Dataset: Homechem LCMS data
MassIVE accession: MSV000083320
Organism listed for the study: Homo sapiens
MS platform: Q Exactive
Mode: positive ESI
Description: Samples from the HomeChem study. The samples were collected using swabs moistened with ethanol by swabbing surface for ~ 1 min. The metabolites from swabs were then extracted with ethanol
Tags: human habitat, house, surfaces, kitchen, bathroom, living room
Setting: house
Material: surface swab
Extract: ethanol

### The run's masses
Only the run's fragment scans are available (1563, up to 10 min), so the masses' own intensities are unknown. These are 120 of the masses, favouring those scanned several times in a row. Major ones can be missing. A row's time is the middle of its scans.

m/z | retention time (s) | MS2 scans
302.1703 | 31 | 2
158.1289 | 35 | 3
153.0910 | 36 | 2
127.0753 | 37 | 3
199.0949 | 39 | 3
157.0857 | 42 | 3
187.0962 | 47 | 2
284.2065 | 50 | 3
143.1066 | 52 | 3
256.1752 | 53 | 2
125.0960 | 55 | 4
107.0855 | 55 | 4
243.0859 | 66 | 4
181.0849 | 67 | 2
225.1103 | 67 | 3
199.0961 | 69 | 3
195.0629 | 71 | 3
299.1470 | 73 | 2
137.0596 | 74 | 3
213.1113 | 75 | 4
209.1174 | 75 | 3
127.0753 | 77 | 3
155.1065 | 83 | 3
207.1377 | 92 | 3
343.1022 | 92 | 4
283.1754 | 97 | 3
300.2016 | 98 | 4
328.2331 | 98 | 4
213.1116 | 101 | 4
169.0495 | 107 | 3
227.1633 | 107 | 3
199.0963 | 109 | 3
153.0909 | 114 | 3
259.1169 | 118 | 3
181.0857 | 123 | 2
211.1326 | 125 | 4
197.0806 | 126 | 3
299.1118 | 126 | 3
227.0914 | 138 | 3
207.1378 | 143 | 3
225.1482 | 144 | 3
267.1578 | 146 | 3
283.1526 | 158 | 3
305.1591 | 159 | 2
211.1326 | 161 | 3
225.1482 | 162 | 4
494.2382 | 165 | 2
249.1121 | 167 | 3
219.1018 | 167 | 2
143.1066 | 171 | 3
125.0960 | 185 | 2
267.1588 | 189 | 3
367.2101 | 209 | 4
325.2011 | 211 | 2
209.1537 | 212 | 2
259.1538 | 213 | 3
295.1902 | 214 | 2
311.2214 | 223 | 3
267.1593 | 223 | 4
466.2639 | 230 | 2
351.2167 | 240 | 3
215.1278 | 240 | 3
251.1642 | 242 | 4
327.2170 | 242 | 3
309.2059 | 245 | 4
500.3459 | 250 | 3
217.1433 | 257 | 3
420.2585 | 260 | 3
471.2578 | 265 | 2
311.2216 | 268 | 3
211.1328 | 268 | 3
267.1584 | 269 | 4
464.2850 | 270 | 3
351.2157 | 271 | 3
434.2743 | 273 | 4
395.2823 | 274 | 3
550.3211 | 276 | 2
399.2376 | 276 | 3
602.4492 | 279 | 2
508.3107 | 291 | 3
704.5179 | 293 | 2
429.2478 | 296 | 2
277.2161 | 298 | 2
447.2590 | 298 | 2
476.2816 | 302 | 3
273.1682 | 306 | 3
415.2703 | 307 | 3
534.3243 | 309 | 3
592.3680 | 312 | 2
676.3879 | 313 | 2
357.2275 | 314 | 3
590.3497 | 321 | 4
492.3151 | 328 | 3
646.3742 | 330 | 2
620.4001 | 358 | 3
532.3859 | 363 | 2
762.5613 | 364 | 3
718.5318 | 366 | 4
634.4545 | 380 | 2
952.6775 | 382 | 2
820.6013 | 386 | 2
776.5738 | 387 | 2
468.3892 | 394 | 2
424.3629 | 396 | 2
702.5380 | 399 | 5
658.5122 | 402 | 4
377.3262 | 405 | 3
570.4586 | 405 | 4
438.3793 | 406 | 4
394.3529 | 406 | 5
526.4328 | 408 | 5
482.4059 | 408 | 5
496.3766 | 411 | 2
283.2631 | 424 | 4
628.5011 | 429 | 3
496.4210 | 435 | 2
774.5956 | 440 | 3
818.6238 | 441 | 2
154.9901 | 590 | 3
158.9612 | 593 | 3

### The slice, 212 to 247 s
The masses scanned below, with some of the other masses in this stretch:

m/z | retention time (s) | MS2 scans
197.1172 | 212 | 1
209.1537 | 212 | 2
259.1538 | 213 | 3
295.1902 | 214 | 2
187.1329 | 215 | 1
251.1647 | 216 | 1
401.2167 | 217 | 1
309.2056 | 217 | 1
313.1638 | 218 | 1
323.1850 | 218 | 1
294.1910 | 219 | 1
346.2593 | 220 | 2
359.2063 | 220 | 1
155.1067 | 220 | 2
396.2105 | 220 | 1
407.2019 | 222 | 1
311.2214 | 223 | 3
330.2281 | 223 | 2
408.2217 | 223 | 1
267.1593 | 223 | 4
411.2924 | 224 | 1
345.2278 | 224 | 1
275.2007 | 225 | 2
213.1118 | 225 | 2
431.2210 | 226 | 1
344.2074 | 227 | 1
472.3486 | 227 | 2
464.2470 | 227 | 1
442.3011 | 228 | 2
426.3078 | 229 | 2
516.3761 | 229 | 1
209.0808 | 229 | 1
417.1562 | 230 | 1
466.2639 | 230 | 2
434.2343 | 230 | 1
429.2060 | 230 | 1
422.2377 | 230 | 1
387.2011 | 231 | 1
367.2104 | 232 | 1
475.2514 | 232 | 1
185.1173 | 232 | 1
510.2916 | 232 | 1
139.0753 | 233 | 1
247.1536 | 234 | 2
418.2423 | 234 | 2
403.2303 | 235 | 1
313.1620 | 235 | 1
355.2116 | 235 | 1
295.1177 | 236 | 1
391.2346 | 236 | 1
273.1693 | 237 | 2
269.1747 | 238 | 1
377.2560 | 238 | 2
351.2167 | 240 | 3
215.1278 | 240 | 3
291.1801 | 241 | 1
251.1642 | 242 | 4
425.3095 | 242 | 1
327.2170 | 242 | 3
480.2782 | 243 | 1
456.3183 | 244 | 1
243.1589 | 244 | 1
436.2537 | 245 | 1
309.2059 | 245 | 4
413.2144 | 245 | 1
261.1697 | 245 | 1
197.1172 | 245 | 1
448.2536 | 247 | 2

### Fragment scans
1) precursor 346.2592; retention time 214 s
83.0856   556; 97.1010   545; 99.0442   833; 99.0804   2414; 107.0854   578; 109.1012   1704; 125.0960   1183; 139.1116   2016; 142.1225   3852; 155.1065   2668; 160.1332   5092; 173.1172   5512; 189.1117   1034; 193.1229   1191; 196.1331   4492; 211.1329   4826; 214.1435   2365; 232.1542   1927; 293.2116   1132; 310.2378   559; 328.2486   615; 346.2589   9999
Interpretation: Ion C18H36NO5+, likely [M+H]+ of C18H35NO5; structure open. Estimated probability 0.89.
Assigned peaks:
83.0856 C6H11+
97.1010 C7H13+
99.0442 C5H7O2+
99.0804 C6H11O+
107.0854 C8H11+
109.1012 C8H13+
139.1116 C9H15O+
142.1225 C8H16NO+
155.1065 C9H15O2+ (loss of C9H21NO3)
160.1332 C8H18NO2+ (loss of C10H18O3)
173.1172 C9H17O3+ (loss of C9H19NO2)
189.1117 C9H17O4+ (loss of C9H19NO)
214.1435 C11H20NO3+ (loss of C7H16O2)
232.1542 C11H22NO4+ (loss of C7H14O)
293.2116 C18H29O3+ (loss of 2 H2O + NH3)
310.2378 C18H32NO3+ (loss of 2 H2O)
328.2486 C18H34NO4+ (loss of H2O)
346.2589 C18H36NO5+ precursor

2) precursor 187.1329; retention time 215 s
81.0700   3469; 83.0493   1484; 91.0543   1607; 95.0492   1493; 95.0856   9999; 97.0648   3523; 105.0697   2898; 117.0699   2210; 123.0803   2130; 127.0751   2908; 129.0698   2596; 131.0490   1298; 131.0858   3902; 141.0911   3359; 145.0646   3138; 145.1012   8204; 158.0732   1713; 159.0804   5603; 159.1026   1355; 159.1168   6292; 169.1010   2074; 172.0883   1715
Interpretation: Ion C10H19O3+, likely [M+H]+ of C10H18O3; structure open.

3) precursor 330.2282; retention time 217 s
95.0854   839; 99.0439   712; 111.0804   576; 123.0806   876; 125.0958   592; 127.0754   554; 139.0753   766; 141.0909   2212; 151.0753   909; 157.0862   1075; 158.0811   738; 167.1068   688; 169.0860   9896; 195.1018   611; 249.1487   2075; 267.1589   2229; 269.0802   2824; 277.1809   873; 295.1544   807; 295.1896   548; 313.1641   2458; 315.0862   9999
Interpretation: Tentative composition C17H32NO5+. A better scan would help confirm this. Estimated probability 0.55.
Assigned peaks:
95.0854 C7H11+
99.0439 C5H7O2+
111.0804 C7H11O+
123.0806 C8H11O+
127.0754 C7H11O2+
139.0753 C8H11O2+ (loss of C9H21NO3)
141.0909 C8H13O2+ (loss of C9H19NO3)
151.0753 C9H11O2+
157.0862 C8H13O3+ (loss of C9H19NO2)
158.0811 C7H12NO3+ (loss of C10H20O2)
167.1068 C10H15O2+ (loss of C7H17NO3)
169.0860 C9H13O3+ (loss of C8H19NO2)
249.1487 C15H21O3+
267.1589 C15H23O4+
295.1896 C17H27O4+ (loss of H2O + NH3)

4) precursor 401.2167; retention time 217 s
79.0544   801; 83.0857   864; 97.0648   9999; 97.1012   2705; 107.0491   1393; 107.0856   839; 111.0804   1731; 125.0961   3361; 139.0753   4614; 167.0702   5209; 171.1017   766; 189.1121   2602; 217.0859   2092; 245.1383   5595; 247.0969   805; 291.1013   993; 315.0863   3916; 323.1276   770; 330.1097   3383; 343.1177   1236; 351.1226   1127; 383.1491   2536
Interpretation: Tentative composition C20H33O8+. This spectrum alone may not be enough to confirm it. Estimated probability 0.65.
Assigned peaks:
79.0544 C6H7+
83.0857 C6H11+
97.0648 C6H9O+
97.1012 C7H13+
107.0491 C7H7O+
107.0856 C8H11+
111.0804 C7H11O+
139.0753 C8H11O2+
167.0702 C9H11O3+
171.1017 C9H15O3+
189.1121 C9H17O4+
217.0859 C13H13O3+
245.1383 C12H21O5+ (loss of C8H12O3)

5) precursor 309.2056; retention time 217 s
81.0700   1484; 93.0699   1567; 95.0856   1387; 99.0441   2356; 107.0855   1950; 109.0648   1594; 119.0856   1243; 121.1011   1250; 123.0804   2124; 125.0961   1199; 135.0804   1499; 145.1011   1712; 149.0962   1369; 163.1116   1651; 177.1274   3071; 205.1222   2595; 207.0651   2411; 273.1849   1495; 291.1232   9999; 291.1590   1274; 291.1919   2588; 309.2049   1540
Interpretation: Tentative composition C18H29O4+. Estimated probability 0.79.
Assigned peaks:
81.0700 C6H9+
93.0699 C7H9+
95.0856 C7H11+
99.0441 C5H7O2+
107.0855 C8H11+
109.0648 C7H9O+
119.0856 C9H11+ (loss of C9H18O4)
121.1011 C9H13+ (loss of C9H16O4)
123.0804 C8H11O+ (loss of C10H18O3)
145.1011 C11H13+ (loss of C7H16O4)
149.0962 C10H13O+ (loss of C8H16O3)
163.1116 C11H15O+ (loss of C7H14O3)
177.1274 C12H17O+ (loss of C6H12O3)
205.1222 C13H17O2+ (loss of C5H12O2)
273.1849 C18H25O2+ (loss of 2 H2O)
309.2049 C18H29O4+ precursor

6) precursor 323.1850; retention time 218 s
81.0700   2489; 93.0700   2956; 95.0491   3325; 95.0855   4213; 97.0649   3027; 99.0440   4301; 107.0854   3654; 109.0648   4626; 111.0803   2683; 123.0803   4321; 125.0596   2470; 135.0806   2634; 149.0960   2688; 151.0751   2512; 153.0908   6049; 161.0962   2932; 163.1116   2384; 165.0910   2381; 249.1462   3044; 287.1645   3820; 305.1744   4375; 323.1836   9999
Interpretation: Ion formula C18H27O5+; adduct and structure open. A better scan would help confirm this. Estimated probability 0.95.
Assigned peaks:
81.0700 C6H9+
93.0700 C7H9+
95.0491 C6H7O+
95.0855 C7H11+
97.0649 C6H9O+
99.0440 C5H7O2+
107.0854 C8H11+
109.0648 C7H9O+
111.0803 C7H11O+
123.0803 C8H11O+
125.0596 C7H9O2+ (loss of C11H18O3)
149.0960 C10H13O+ (loss of C8H14O4)
151.0751 C9H11O2+ (loss of C9H16O3)
153.0908 C9H13O2+ (loss of C9H14O3)
161.0962 C11H13O+ (loss of C7H14O4)
163.1116 C11H15O+ (loss of C7H12O4)
165.0910 C10H13O2+ (loss of C8H14O3)
287.1645 C18H23O3+ (loss of 2 H2O)
305.1744 C18H25O4+ (loss of H2O)
323.1836 C18H27O5+ precursor

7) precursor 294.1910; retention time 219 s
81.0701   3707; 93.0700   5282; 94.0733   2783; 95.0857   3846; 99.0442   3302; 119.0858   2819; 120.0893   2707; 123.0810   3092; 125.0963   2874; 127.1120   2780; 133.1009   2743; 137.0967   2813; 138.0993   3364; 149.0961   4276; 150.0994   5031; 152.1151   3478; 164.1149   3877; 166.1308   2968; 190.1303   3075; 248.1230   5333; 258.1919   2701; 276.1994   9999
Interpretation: Tentative composition C13H28NO6+. A better scan would help confirm this.

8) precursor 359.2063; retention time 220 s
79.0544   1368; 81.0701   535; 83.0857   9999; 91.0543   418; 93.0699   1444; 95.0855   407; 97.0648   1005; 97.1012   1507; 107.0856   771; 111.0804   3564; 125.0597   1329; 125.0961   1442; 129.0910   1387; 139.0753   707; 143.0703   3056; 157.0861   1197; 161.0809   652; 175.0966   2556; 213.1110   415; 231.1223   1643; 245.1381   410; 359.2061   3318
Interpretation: Ion C18H31O7+, likely [M+H]+ of C18H30O7; structure open. Estimated probability 0.86.
Candidates for C18H30O7 [M+H]+, with the chance of each:
9-[(8-carboxyoctanoyl)oxy]-9-oxononanoic acid, O=C(O)CCCCCCCC(=O)OC(=O)CCCCCCCC(=O)O (0.13)
something else (0.87)
Assigned peaks:
79.0544 C6H7+
81.0701 C6H9+
83.0857 C6H11+
91.0543 C7H7+
93.0699 C7H9+
95.0855 C7H11+
97.0648 C6H9O+
97.1012 C7H13+
107.0856 C8H11+
111.0804 C7H11O+
125.0597 C7H9O2+
129.0910 C7H13O2+
139.0753 C8H11O2+
143.0703 C7H11O3+
157.0861 C8H13O3+
161.0809 C7H13O4+ (loss of C11H18O3)
175.0966 C8H15O4+ (loss of C10H16O3)
231.1223 C11H19O5+ (loss of C7H12O2)
245.1381 C12H21O5+ (loss of C6H10O2)
359.2061 C18H31O7+ precursor

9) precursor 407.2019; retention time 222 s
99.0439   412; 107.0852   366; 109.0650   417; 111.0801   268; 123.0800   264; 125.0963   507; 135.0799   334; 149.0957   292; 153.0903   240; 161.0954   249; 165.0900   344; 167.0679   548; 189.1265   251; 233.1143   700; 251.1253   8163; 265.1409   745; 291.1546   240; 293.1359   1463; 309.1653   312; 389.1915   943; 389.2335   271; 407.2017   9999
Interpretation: Losses from the precursor: H2O to 389.1915. By mass alone: 109.0650 C7H9O+, 99.0439 C5H7O2+.

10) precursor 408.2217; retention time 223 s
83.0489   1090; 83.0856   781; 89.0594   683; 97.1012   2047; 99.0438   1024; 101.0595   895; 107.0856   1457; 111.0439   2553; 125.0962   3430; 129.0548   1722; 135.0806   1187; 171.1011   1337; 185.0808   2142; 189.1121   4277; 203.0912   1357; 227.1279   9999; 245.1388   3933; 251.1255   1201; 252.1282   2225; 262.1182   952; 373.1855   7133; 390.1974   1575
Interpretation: Tentative composition C18H34NO9+.
Assigned peaks:
83.0489 C5H7O+
83.0856 C6H11+
89.0594 C4H9O2+
97.1012 C7H13+
99.0438 C5H7O2+
101.0595 C5H9O2+
107.0856 C8H11+
111.0439 C6H7O2+
129.0548 C6H9O3+
171.1011 C9H15O3+
185.0808 C9H13O4+
189.1121 C9H17O4+
203.0912 C9H15O5+
227.1279 C12H19O4+ (loss of C6H15NO5)
245.1388 C12H21O5+ (loss of C6H13NO4)
373.1855 C18H29O8+ (loss of H2O + NH3)

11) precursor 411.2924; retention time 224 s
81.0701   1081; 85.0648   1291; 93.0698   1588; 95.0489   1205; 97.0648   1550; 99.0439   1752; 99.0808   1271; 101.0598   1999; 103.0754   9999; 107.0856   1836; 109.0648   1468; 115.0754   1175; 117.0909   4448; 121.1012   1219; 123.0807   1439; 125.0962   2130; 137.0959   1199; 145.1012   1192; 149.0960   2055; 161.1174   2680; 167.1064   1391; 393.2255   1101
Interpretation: Ranked ion formulas (unconfirmed): C24H43O3S+, score 0.53. Under C24H43O3S+: fragment formulas: 167.1064 C10H15O2+, 161.1174 C8H17O3+, 149.0960 C10H13O+, 145.1012 C11H13+, 137.0959 C9H13O+, 123.0807 C8H11O+, 121.1012 C9H13+, 117.0909 C6H13O2+, 115.0754 C6H11O2+, 109.0648 C7H9O+, 107.0856 C8H11+, 103.0754 C5H11O2+, 101.0598 C5H9O2+, 99.0808 C6H11O+, 99.0439 C5H7O2+, 97.0648 C6H9O+, 95.0489 C6H7O+, 93.0698 C7H9+, 85.0648 C5H9O+, 81.0701 C6H9+.

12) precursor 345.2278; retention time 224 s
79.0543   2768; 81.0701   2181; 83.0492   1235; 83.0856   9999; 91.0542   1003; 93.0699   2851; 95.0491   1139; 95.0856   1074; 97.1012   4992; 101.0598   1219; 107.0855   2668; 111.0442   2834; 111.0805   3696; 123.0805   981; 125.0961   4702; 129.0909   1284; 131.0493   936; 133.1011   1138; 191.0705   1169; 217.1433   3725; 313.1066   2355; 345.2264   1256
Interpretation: Tentative composition C18H33O6+.
Assigned peaks:
79.0543 C6H7+
81.0701 C6H9+
83.0492 C5H7O+
83.0856 C6H11+
91.0542 C7H7+
93.0699 C7H9+
95.0491 C6H7O+
95.0856 C7H11+
97.1012 C7H13+
101.0598 C5H9O2+
107.0855 C8H11+
111.0442 C6H7O2+
111.0805 C7H11O+
123.0805 C8H11O+
129.0909 C7H13O2+
131.0493 C9H7O+
133.1011 C10H13+
217.1433 C11H21O4+ (loss of C7H12O2)
345.2264 C18H33O6+ precursor

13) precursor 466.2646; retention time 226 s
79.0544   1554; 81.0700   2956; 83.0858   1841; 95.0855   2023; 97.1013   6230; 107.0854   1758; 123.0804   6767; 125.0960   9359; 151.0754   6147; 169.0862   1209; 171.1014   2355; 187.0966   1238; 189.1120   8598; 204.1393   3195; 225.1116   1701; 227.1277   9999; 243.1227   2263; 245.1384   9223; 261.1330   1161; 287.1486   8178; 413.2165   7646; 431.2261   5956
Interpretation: Tentative composition C21H40NO10+.
Assigned peaks:
79.0544 C6H7+
81.0700 C6H9+
83.0858 C6H11+
95.0855 C7H11+
97.1013 C7H13+
107.0854 C8H11+
123.0804 C8H11O+
151.0754 C9H11O2+
169.0862 C9H13O3+
171.1014 C9H15O3+
187.0966 C9H15O4+
189.1120 C9H17O4+
225.1116 C12H17O4+
227.1277 C12H19O4+
243.1227 C12H19O5+
245.1384 C12H21O5+
261.1330 C12H21O6+
287.1486 C14H23O6+ (loss of C7H17NO4)
413.2165 C21H33O8+ (loss of 2 H2O + NH3)
431.2261 C21H35O9+ (loss of H2O + NH3)

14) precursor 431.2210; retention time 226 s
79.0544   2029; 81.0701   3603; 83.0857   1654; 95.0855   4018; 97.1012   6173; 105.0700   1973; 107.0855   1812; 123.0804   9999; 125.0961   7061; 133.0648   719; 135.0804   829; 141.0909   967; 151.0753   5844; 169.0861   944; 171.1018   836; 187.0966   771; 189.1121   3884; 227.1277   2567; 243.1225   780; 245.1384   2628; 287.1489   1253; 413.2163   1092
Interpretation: Ranked ion formulas (unconfirmed): C28H31O4+, score 0.70; C20H35N2O6S+, score 0.18. Under C28H31O4+: fragments: 227.1277 C12H19O4+, 189.1121 C9H17O4+, 187.0966 C9H15O4+, 171.1018 C9H15O3+, 169.0861 C9H13O3+, 151.0753 C9H11O2+, 141.0909 C8H13O2+, 133.0648 C9H9O+, 123.0804 C8H11O+, 107.0855 C8H11+, 105.0700 C8H9+, 97.1012 C7H13+, 95.0855 C7H11+, 83.0857 C6H11+, 81.0701 C6H9+, 79.0544 C6H7+.

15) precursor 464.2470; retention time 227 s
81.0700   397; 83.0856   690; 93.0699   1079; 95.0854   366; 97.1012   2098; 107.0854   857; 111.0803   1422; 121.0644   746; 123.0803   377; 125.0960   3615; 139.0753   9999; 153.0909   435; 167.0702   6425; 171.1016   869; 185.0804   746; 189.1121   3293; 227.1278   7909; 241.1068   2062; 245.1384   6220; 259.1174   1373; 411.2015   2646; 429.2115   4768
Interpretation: Tentative composition C21H38NO10+.
Assigned peaks:
83.0856 C6H11+
93.0699 C7H9+
97.1012 C7H13+
107.0854 C8H11+
111.0803 C7H11O+
121.0644 C8H9O+
139.0753 C8H11O2+
153.0909 C9H13O2+
167.0702 C9H11O3+
171.1016 C9H15O3+
185.0804 C9H13O4+
189.1121 C9H17O4+
227.1278 C12H19O4+
241.1068 C12H17O5+
245.1384 C12H21O5+
259.1174 C12H19O6+
411.2015 C21H31O8+ (loss of 2 H2O + NH3)
429.2115 C21H33O9+ (loss of H2O + NH3)

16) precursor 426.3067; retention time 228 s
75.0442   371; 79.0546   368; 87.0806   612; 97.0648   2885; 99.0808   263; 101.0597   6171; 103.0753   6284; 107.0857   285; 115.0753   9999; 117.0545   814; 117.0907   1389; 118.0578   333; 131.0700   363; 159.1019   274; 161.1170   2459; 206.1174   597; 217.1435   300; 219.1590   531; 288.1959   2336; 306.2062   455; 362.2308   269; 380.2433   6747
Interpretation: Tentative composition C20H44NO8+. A better scan would help confirm this. Estimated probability 0.76.
Assigned peaks:
87.0806 C5H11O+
97.0648 C6H9O+
101.0597 C5H9O2+
103.0753 C5H11O2+
115.0753 C6H11O2+
117.0545 C5H9O3+
117.0907 C6H13O2+
161.1170 C8H17O3+
206.1174 C12H16NO2+
219.1590 C11H23O4+

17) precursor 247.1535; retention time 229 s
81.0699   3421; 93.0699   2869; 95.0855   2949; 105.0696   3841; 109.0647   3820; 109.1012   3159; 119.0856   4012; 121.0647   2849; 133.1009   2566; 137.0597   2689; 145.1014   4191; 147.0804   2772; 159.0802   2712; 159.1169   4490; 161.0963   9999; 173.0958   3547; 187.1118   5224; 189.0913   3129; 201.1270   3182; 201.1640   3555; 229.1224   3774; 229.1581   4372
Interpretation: Ion C12H23O5+, likely [M+H]+ of C12H22O5; structure open. A better scan would help confirm this. Estimated probability 0.87.
Assigned peaks:
81.0699 C6H9+ (loss of C6H14O5)
93.0699 C7H9+
95.0855 C7H11+ (loss of C5H12O5)
105.0696 C8H9+
109.0647 C7H9O+
109.1012 C8H13+ (loss of C4H10O5)
119.0856 C9H11+
121.0647 C8H9O+
133.1009 C10H13+
145.1014 C11H13+
147.0804 C10H11O+
159.0802 C11H11O+
161.0963 C11H13O+

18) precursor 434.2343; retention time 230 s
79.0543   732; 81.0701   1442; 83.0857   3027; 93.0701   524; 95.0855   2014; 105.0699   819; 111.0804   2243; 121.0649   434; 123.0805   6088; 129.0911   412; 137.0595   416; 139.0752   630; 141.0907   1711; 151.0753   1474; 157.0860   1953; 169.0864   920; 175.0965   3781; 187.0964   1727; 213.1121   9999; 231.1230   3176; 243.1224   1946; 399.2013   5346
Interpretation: By mass alone: 169.0864 C9H13O3+, 157.0860 C8H13O3+, 141.0907 C8H13O2+, 123.0805 C8H11O+, 111.0804 C7H11O+, 105.0699 C8H9+, 95.0855 C7H11+, 93.0701 C7H9+, 83.0857 C6H11+, 81.0701 C6H9+, 79.0543 C6H7+.

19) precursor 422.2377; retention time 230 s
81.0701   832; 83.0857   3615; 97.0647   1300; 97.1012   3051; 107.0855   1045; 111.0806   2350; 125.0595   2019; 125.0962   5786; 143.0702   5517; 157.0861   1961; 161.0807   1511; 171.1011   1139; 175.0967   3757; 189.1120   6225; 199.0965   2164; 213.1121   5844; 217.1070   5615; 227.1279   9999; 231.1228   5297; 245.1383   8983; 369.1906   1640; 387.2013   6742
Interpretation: Tentative composition C19H36NO9+.
Assigned peaks:
81.0701 C6H9+
83.0857 C6H11+
97.0647 C6H9O+
97.1012 C7H13+
107.0855 C8H11+
111.0806 C7H11O+
125.0595 C7H9O2+
143.0702 C7H11O3+
157.0861 C8H13O3+
161.0807 C7H13O4+
171.1011 C9H15O3+
175.0967 C8H15O4+
189.1120 C9H17O4+
199.0965 C10H15O4+
213.1121 C11H17O4+
217.1070 C10H17O5+
227.1279 C12H19O4+ (loss of C7H17NO5)
231.1228 C11H19O5+ (loss of C8H17NO4)
245.1383 C12H21O5+ (loss of C7H15NO4)
369.1906 C19H29O7+ (loss of 2 H2O + NH3)
387.2013 C19H31O8+ (loss of H2O + NH3)

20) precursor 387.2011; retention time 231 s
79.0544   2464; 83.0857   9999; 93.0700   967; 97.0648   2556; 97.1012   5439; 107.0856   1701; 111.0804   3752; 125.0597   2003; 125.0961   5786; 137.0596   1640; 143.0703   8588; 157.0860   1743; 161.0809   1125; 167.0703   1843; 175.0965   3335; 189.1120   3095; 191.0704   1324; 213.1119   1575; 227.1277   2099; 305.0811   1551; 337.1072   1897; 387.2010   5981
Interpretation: Ion C19H31O8+, likely [M+H]+ of C19H30O8; structure open. Estimated probability 0.78.
Assigned peaks:
79.0544 C6H7+
83.0857 C6H11+
93.0700 C7H9+
97.0648 C6H9O+
97.1012 C7H13+
107.0856 C8H11+
111.0804 C7H11O+
125.0597 C7H9O2+
137.0596 C8H9O2+
143.0703 C7H11O3+
157.0860 C8H13O3+
161.0809 C7H13O4+
167.0703 C9H11O3+
175.0965 C8H15O4+
189.1120 C9H17O4+ (loss of C10H14O4)
191.0704 C11H11O3+
213.1119 C11H17O4+ (loss of C8H14O4)
227.1277 C12H19O4+ (loss of C7H12O4)
387.2010 C19H31O8+ precursor

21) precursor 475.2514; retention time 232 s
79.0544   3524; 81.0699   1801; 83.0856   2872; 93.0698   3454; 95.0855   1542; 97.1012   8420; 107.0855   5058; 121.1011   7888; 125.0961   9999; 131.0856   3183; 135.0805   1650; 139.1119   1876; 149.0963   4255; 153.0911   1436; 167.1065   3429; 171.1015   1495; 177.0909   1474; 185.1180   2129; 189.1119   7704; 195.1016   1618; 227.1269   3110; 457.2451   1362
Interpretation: By mass alone: 171.1015 C9H15O3+, 149.0963 C10H13O+, 139.1119 C9H15O+, 131.0856 C10H11+, 121.1011 C9H13+, 107.0855 C8H11+, 97.1012 C7H13+, 95.0855 C7H11+, 93.0698 C7H9+, 83.0856 C6H11+, 81.0699 C6H9+, 79.0544 C6H7+. Ranked ion formulas (unconfirmed): C23H39O10+, score 0.28; C27H39O5S+, score 0.14.

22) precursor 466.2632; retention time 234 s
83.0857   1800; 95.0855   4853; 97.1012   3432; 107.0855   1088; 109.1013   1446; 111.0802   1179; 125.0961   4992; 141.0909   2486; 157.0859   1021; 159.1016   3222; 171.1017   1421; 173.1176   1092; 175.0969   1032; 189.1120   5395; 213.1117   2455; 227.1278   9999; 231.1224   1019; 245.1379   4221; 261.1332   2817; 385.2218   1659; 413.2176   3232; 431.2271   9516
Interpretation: Tentative composition C21H40NO10+.
Assigned peaks:
83.0857 C6H11+
95.0855 C7H11+
97.1012 C7H13+
107.0855 C8H11+
109.1013 C8H13+
111.0802 C7H11O+
141.0909 C8H13O2+
157.0859 C8H13O3+
159.1016 C8H15O3+
171.1017 C9H15O3+
173.1176 C9H17O3+
175.0969 C8H15O4+
189.1120 C9H17O4+
213.1117 C11H17O4+
227.1278 C12H19O4+
231.1224 C11H19O5+
245.1379 C12H21O5+
261.1332 C12H21O6+
385.2218 C20H33O7+
413.2176 C21H33O8+ (loss of 2 H2O + NH3)
431.2271 C21H35O9+ (loss of H2O + NH3)

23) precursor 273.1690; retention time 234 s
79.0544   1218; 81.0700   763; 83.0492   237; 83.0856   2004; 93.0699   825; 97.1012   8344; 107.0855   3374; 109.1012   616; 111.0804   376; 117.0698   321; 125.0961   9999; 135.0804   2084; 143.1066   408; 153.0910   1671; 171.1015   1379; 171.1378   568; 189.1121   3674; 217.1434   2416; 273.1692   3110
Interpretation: Ion C14H25O5+, likely [M+H]+ of C14H24O5; structure open. Estimated probability 0.84.
Assigned peaks:
79.0544 C6H7+ (loss of C8H18O5)
81.0700 C6H9+ (loss of C8H16O5)
83.0856 C6H11+ (loss of C8H14O5)
93.0699 C7H9+ (loss of C7H16O5)
97.1012 C7H13+ (loss of C7H12O5)
107.0855 C8H11+ (loss of C6H14O5)
109.1012 C8H13+ (loss of C6H12O5)
143.1066 C8H15O2+ (loss of C6H10O3)
153.0910 C9H13O2+ (loss of C5H12O3)
171.1015 C9H15O3+ (loss of C5H10O2)
171.1378 C10H19O2+ (loss of C4H6O3)
189.1121 C9H17O4+ (loss of C5H8O)
217.1434 C11H21O4+ (loss of C3H4O)
273.1692 C14H25O5+ precursor

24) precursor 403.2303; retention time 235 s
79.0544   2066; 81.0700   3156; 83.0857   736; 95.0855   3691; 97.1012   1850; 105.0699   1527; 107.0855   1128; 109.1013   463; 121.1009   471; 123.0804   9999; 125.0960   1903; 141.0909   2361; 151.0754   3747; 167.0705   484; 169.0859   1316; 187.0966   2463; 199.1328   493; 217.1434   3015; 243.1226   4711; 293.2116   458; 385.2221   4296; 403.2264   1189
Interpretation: By mass alone: 141.0909 C8H13O2+, 123.0804 C8H11O+, 107.0855 C8H11+, 105.0699 C8H9+, 97.1012 C7H13+, 95.0855 C7H11+, 83.0857 C6H11+, 81.0700 C6H9+, 79.0544 C6H7+.

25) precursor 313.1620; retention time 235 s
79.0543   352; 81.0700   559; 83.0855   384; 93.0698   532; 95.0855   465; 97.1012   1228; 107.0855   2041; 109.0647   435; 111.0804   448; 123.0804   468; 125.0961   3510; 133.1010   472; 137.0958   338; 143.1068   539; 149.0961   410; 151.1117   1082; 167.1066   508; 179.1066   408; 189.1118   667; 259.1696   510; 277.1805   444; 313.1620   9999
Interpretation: Tentative composition C14H26NaO6+. This spectrum alone may not be enough to confirm it. Estimated probability 0.58.
Assigned peaks:
79.0543 C6H7+
81.0700 C6H9+
83.0855 C6H11+
93.0698 C7H9+
95.0855 C7H11+
97.1012 C7H13+
107.0855 C8H11+
109.0647 C7H9O+
111.0804 C7H11O+
123.0804 C8H11O+
133.1010 C10H13+
137.0958 C9H13O+
143.1068 C8H15O2+ (loss of C6H11NaO4)
149.0961 C10H13O+
151.1117 C10H15O+
167.1066 C10H15O2+
179.1066 C11H15O2+
189.1118 C9H17O4+ (loss of C5H9NaO2)
313.1620 C14H26NaO6+ precursor

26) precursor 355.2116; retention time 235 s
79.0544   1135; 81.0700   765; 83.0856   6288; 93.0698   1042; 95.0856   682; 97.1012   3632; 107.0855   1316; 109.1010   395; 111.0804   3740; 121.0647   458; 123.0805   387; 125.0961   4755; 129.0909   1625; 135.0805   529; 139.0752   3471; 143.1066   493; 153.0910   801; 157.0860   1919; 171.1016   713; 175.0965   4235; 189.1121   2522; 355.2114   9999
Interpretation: Tentative composition C19H31O6+. Estimated probability 0.88.
Assigned peaks:
79.0544 C6H7+
81.0700 C6H9+
83.0856 C6H11+
93.0698 C7H9+
95.0856 C7H11+
97.1012 C7H13+
107.0855 C8H11+
109.1010 C8H13+
111.0804 C7H11O+
121.0647 C8H9O+
123.0805 C8H11O+
129.0909 C7H13O2+
139.0752 C8H11O2+
143.1066 C8H15O2+
153.0910 C9H13O2+
157.0860 C8H13O3+ (loss of C11H18O3)
171.1016 C9H15O3+ (loss of C10H16O3)
175.0965 C8H15O4+ (loss of C11H16O2)
189.1121 C9H17O4+ (loss of C10H14O2)
355.2114 C19H31O6+ precursor

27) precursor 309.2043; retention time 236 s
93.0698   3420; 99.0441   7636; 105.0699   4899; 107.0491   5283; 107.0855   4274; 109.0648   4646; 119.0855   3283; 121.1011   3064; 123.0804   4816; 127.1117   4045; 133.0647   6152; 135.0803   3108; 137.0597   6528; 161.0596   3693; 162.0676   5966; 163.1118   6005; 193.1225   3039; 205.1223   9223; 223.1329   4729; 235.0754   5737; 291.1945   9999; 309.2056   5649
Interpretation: Tentative composition C18H29O4+. A better scan would help confirm this. Estimated probability 0.86.
Assigned peaks:
93.0698 C7H9+
99.0441 C5H7O2+
105.0699 C8H9+
107.0491 C7H7O+
107.0855 C8H11+
109.0648 C7H9O+
119.0855 C9H11+ (loss of C9H18O4)
121.1011 C9H13+ (loss of C9H16O4)
123.0804 C8H11O+ (loss of C10H18O3)
127.1117 C8H15O+ (loss of C10H14O3)
133.0647 C9H9O+ (loss of C9H20O3)
137.0597 C8H9O2+ (loss of C10H20O2)
161.0596 C10H9O2+
162.0676 C10H10O2+•
163.1118 C11H15O+ (loss of C7H14O3)
193.1225 C12H17O2+ (loss of C6H12O2)
205.1223 C13H17O2+ (loss of C5H12O2)
223.1329 C13H19O3+ (loss of C5H10O)
291.1945 C18H27O3+ (loss of H2O)
309.2056 C18H29O4+ precursor

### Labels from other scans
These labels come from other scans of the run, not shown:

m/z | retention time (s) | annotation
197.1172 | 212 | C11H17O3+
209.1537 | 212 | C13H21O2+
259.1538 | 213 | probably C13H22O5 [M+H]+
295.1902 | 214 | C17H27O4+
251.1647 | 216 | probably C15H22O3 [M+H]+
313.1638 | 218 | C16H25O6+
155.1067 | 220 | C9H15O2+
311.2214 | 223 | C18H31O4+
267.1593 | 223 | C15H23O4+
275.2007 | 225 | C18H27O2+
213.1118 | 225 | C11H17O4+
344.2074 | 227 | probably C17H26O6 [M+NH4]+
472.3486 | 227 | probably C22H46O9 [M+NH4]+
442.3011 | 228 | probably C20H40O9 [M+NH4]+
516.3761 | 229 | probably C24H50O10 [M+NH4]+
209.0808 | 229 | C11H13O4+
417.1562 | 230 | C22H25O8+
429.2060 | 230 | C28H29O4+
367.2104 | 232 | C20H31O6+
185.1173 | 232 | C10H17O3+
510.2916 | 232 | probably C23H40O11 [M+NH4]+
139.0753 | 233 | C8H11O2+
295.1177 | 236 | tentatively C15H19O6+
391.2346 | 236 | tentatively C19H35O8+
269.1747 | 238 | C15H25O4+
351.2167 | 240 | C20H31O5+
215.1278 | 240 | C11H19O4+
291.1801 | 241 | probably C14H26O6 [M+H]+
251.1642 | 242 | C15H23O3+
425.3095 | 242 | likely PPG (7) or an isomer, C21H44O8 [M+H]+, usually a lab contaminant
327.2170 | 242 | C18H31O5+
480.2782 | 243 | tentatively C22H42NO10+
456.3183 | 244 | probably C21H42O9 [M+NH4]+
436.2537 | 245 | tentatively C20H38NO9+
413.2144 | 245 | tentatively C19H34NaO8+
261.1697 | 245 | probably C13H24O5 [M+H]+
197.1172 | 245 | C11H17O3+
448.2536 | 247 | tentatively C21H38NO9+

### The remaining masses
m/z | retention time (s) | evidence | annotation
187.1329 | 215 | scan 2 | probably C10H18O3 [M+H]+
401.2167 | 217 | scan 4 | tentatively C20H33O8+
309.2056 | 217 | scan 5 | tentatively C18H29O4+
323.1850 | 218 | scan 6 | probably C18H27O5+
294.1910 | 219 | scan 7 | tentatively C13H28NO6+
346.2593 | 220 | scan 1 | probably C18H35NO5 [M+H]+
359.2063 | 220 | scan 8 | probably C18H30O7 [M+H]+
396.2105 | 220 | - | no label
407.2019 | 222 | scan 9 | no label
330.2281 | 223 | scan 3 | tentatively C17H32NO5+
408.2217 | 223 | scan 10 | tentatively C18H34NO9+
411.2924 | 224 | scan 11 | no label
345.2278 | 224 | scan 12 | tentatively C18H33O6+
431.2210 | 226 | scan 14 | no label
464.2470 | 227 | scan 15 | tentatively C21H38NO10+
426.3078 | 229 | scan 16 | tentatively C20H44NO8+
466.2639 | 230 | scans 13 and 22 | tentatively C21H40NO10+
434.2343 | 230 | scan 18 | no label
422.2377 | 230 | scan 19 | tentatively C19H36NO9+
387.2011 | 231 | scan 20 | probably C19H30O8 [M+H]+
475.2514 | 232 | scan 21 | no label
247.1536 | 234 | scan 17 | probably C12H22O5 [M+H]+
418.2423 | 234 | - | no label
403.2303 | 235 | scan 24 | no label
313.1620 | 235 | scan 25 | tentatively C14H26NaO6+
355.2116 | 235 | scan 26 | tentatively C19H31O6+
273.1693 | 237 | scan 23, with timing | probably [M+H-H2O]+ of the molecule that gives 291.1801 (C14H26O6)
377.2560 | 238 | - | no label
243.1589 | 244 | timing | probably [M+H-H2O]+ of the molecule that gives 261.1697 (C13H24O5)
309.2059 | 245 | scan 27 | tentatively C18H29O4+

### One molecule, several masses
- At 241 s, 2 masses probably come from one molecule, C14H26O6: 291.1801 [M+H]+ and 273.1693 [M+H-H2O]+.
- At 245 s, 2 masses probably come from one molecule, C13H24O5: 261.1697 [M+H]+ and 243.1589 [M+H-H2O]+.